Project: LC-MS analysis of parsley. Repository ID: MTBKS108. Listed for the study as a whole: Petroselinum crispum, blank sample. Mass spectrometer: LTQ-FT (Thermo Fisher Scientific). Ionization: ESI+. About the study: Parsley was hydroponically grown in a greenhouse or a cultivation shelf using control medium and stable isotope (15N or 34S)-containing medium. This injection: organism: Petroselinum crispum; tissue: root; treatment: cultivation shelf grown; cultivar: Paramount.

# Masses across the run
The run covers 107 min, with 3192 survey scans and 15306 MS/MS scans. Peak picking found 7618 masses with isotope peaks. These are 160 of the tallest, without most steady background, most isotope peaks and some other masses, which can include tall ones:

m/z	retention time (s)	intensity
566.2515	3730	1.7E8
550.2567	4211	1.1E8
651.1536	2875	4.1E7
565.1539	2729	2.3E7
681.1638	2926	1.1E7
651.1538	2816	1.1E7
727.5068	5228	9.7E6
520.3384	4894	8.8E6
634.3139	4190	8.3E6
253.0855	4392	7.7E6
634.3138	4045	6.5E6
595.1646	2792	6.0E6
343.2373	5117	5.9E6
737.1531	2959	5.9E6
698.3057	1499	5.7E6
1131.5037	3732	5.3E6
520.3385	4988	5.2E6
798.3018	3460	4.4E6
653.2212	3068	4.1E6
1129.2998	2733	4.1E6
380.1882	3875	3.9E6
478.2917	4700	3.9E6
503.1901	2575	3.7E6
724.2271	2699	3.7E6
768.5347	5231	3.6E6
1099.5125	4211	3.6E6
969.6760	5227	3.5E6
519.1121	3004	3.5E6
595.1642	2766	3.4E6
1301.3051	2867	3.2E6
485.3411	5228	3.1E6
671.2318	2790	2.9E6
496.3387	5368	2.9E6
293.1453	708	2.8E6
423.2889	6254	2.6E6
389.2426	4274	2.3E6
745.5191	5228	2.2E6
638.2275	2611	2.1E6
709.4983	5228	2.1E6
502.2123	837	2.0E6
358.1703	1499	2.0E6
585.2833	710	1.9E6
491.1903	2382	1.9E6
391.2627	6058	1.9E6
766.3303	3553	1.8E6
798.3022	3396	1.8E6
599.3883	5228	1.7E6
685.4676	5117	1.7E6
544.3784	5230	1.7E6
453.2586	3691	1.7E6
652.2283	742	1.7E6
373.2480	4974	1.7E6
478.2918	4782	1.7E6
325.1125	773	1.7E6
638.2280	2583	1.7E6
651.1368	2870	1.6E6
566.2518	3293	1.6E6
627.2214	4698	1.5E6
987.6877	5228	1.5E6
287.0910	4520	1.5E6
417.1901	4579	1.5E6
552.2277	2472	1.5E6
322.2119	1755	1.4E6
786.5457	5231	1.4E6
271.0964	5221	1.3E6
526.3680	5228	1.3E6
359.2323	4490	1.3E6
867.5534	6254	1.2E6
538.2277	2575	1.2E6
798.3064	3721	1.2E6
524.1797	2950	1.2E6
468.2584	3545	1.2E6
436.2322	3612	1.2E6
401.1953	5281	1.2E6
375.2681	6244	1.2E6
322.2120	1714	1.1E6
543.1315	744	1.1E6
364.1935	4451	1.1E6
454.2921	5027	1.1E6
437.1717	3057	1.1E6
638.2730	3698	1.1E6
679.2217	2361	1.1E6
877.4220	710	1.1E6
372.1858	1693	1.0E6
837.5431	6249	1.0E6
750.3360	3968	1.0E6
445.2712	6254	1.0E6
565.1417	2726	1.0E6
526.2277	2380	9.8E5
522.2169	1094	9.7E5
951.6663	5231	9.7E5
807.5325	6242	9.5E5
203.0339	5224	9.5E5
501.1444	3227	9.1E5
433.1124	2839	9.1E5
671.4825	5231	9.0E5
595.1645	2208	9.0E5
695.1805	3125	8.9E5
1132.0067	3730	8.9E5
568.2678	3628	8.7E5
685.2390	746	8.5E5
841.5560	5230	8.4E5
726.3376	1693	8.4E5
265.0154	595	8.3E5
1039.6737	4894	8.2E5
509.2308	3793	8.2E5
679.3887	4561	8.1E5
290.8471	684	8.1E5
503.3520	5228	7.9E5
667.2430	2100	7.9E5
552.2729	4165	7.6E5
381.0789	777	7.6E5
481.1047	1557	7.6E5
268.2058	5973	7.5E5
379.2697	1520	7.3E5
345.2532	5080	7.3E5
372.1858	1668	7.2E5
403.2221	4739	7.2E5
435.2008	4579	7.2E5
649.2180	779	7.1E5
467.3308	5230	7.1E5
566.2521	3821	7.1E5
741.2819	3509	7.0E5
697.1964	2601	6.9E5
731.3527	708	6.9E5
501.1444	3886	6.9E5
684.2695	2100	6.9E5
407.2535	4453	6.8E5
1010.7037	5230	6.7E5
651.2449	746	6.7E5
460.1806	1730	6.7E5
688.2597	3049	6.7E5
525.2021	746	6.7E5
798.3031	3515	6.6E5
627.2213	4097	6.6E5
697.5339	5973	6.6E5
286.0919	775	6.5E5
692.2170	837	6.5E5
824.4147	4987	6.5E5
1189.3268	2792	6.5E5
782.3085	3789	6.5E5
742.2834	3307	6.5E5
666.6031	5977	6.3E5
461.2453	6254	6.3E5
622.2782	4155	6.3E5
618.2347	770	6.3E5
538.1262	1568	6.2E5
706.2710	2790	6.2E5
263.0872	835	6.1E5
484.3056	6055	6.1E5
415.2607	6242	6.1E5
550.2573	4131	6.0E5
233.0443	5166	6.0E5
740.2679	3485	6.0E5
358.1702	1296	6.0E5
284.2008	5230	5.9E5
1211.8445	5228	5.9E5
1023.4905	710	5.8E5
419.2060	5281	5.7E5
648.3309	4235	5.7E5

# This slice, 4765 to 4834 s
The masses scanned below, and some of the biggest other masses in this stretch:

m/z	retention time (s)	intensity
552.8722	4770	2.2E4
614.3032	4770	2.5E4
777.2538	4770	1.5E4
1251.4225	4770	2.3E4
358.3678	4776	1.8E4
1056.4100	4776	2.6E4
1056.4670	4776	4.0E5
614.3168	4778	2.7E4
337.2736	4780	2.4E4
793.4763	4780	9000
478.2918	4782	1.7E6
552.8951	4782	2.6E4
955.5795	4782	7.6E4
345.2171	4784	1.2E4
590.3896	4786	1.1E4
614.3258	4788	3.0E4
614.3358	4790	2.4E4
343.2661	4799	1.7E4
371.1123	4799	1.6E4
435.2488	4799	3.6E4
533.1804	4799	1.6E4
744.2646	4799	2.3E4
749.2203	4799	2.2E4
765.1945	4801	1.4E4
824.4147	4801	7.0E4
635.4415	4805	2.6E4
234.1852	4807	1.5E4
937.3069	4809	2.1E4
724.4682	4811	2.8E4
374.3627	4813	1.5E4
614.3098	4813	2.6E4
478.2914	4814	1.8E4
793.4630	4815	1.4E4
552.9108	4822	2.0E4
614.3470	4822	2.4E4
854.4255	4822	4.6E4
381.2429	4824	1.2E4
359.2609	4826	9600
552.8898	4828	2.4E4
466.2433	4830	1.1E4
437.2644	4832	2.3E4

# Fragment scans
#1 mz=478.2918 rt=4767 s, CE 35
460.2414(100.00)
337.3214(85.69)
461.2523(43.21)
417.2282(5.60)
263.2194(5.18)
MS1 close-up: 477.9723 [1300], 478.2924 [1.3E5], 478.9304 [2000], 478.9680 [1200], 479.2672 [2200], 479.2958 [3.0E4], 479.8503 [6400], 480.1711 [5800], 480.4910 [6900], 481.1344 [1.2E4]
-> Best ion formula, uncertain: C23H45NO7P+. A better scan would help confirm this.

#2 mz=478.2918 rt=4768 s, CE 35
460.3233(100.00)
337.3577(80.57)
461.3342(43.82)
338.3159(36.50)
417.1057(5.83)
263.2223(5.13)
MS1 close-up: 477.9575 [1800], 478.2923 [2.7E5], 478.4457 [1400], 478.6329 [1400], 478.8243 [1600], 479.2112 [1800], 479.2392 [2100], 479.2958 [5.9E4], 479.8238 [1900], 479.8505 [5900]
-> Best ion formula, uncertain: C23H45NO7P+. A better scan would help confirm this. Much of the strong signal is not assigned to this ion.

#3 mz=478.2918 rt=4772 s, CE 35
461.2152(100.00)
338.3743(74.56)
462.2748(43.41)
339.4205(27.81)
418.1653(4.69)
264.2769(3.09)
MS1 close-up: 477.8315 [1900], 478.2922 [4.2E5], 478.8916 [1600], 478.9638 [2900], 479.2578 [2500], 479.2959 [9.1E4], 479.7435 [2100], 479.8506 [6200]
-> Best ion formula, uncertain: C23H45NO7P+. A better scan would help confirm this. Much of the strong signal is not assigned to this ion.

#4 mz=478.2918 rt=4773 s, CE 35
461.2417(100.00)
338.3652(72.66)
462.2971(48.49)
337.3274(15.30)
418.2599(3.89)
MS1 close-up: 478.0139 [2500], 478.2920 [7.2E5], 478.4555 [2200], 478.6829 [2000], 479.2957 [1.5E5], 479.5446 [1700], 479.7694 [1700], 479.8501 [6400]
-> Best ion formula, uncertain: C23H45NO7P+. A better scan would help confirm this. Much of the strong signal is not assigned to this ion.

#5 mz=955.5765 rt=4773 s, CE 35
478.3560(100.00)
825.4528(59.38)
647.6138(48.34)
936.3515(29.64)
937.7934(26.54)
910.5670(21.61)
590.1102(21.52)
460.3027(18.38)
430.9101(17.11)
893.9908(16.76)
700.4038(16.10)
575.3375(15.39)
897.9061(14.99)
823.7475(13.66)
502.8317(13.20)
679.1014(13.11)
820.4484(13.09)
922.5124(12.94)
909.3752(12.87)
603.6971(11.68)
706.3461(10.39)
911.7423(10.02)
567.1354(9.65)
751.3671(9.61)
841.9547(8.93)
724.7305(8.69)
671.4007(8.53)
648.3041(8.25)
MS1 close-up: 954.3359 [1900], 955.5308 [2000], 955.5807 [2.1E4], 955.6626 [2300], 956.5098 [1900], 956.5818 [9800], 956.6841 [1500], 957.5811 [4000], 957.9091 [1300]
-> Best ion formula, uncertain: C46H89N2O14P2+. Another ion of the same compound would help confirm this.

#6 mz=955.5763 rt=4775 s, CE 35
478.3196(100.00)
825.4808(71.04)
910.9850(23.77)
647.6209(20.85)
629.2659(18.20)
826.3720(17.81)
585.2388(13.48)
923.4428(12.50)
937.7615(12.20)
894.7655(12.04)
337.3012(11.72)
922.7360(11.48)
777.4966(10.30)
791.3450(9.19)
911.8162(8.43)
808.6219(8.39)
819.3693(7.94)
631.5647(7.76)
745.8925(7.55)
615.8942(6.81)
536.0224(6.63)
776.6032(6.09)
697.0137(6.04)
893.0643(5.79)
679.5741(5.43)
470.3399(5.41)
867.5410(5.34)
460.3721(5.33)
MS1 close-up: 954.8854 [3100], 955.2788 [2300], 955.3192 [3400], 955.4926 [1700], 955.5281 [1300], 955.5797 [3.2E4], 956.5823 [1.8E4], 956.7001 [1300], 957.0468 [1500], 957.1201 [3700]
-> A weak lead: LPE 18:2, C23H44NO7P, [2M+H]+. Another ion of the same compound would help confirm this.
Annotated peaks:
478.3196 C24H50NO4P2+
647.6209 C38H84N2O3P+

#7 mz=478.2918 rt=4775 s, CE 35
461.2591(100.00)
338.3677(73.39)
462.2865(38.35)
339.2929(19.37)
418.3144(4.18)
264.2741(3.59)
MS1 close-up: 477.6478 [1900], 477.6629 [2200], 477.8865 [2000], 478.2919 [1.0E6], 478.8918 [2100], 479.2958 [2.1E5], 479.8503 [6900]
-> Best ion formula, uncertain: C23H45NO7P+. A better scan would help confirm this.

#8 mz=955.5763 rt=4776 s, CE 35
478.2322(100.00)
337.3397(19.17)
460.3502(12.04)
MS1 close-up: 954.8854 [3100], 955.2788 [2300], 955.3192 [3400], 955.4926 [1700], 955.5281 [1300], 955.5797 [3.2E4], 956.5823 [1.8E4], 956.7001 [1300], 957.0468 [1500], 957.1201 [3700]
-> A weak lead: LPE 18:2, C23H44NO7P, [2M+H]+. Another ion of the same compound would help confirm this.
Annotated peaks:
478.2322 C18H42NO9P2+

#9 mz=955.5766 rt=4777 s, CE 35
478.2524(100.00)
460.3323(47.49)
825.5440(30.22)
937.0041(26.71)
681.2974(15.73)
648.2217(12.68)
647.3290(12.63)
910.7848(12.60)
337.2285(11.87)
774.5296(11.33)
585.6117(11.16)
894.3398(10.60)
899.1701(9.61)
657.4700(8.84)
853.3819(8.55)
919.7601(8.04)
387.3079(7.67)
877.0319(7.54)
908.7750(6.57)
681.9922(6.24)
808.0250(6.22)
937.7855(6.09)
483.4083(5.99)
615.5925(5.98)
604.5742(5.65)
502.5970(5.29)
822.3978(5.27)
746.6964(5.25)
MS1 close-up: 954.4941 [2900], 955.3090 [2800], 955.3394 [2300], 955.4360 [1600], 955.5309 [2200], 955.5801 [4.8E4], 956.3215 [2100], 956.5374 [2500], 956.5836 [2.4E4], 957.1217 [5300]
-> A weak lead: LPE 18:2, C23H44NO7P, [2M+H]+. Another ion of the same compound would help confirm this.
Annotated peaks:
615.5925 C38H79O5+
774.5296 C41H77NO10P+

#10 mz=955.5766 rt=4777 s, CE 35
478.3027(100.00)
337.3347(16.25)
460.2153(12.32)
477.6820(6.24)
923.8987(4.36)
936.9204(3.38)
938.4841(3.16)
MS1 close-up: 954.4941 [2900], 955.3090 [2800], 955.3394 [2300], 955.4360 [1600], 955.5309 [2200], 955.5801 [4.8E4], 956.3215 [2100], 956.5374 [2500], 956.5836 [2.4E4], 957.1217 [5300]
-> A weak lead: LPE 18:2, C23H44NO7P, [2M+H]+. Another ion of the same compound would help confirm this.
Annotated peaks:
478.3027 C23H44NO9+

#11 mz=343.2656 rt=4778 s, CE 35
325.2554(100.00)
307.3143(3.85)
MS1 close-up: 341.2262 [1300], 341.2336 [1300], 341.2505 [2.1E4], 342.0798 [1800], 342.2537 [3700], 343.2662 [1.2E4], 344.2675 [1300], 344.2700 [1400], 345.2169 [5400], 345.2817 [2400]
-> Neutral losses: H2O to 325.2554. Candidate ion formulas, none certain: C20H39O2S+ 0.35.

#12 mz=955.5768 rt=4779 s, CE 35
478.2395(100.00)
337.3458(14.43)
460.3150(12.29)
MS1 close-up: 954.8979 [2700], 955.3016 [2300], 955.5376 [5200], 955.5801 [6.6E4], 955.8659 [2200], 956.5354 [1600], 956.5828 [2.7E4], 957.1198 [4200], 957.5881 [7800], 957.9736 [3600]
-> A weak lead: LPE 18:2, C23H44NO7P, [2M+H]+. Another ion of the same compound would help confirm this.
Annotated peaks:
337.3458 C23H45O+

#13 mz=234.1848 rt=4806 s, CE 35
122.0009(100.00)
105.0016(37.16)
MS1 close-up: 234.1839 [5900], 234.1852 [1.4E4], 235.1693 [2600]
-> Best ion formula, uncertain: C15H24NO+. A better scan would help confirm this. Much of the strong signal is not assigned to this ion.

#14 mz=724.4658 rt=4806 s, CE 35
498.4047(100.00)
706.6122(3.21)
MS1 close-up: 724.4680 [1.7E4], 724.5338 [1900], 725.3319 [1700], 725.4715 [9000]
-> Candidate ion formulas, none certain: C43H63N3NaO5+ 0.09.

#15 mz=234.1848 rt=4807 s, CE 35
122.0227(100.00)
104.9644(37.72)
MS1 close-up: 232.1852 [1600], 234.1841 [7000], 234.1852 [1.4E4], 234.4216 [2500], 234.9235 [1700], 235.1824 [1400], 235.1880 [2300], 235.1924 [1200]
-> Best ion formula, uncertain: C15H24NO+. A better scan would help confirm this. Much of the strong signal is not assigned to this ion.

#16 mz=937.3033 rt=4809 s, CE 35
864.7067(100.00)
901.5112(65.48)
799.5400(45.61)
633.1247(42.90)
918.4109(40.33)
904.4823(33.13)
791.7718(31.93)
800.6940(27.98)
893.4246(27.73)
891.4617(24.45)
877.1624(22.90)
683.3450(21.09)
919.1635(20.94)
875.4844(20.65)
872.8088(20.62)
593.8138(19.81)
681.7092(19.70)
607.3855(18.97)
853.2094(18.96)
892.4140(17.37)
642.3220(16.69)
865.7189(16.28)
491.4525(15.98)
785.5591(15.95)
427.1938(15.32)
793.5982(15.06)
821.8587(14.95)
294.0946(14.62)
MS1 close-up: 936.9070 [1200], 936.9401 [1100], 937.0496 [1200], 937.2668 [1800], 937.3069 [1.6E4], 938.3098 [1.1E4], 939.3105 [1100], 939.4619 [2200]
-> Best ion formula, uncertain: C36H57O28+. Much of the strong signal is not assigned to this ion.

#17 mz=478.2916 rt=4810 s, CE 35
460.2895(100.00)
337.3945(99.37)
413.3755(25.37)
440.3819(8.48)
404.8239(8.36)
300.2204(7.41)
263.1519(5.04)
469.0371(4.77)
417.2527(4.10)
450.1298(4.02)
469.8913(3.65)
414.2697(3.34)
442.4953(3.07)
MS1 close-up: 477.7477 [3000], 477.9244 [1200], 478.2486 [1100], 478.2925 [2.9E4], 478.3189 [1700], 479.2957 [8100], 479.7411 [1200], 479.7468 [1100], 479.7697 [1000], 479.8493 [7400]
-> Best ion formula, uncertain: C23H45NO7P+. A better scan would help confirm this. Much of the strong signal is not assigned to this ion.

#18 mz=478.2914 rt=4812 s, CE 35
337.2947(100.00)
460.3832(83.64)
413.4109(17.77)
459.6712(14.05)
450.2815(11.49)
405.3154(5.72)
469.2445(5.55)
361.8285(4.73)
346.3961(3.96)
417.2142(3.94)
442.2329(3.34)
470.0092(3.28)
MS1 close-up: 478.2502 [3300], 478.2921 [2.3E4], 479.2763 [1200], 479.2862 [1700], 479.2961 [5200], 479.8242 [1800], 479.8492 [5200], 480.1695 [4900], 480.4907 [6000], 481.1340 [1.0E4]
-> Best ion formula, uncertain: C23H45NO7P+. A better scan would help confirm this. Much of the strong signal is not assigned to this ion.

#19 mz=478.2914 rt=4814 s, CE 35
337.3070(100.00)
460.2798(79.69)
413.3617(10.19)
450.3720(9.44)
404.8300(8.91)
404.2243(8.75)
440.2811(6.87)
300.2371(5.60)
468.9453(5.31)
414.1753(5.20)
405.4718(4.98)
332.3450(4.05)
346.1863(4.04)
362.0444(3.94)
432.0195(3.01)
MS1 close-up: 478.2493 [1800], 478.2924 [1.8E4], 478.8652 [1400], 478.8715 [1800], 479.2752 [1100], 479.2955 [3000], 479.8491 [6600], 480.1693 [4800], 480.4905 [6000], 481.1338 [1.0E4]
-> Best ion formula, uncertain: C23H45NO7P+. A better scan would help confirm this.

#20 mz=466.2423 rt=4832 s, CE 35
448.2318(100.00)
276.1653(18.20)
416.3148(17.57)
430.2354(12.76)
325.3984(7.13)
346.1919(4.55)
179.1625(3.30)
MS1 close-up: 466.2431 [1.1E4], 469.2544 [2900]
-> Neutral losses: H2O to 448.2318.

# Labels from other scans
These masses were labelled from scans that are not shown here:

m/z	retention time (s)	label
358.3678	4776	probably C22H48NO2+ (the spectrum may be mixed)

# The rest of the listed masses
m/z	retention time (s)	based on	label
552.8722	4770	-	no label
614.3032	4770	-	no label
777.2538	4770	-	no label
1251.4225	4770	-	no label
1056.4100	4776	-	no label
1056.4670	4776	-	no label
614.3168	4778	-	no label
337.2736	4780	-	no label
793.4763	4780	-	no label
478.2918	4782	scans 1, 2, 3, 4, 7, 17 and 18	tentatively C23H45NO7P+
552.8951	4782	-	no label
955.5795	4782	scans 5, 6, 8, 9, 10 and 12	tentatively LPE 18:2, C23H44NO7P [2M+H]+
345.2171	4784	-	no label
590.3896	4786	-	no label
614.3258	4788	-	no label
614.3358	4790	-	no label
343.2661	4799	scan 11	no label
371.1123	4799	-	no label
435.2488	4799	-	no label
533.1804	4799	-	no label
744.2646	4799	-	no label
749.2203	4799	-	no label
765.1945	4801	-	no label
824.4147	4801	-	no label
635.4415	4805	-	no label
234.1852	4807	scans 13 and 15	tentatively C15H24NO+ (the spectrum may be mixed)
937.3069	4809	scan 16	tentatively C36H57O28+ (the spectrum may be mixed)
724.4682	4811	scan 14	no label
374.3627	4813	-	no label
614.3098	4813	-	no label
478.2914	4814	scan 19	tentatively C23H45NO7P+
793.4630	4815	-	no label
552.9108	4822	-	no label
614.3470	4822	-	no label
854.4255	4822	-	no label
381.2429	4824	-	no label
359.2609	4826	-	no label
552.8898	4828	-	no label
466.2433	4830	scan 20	no label
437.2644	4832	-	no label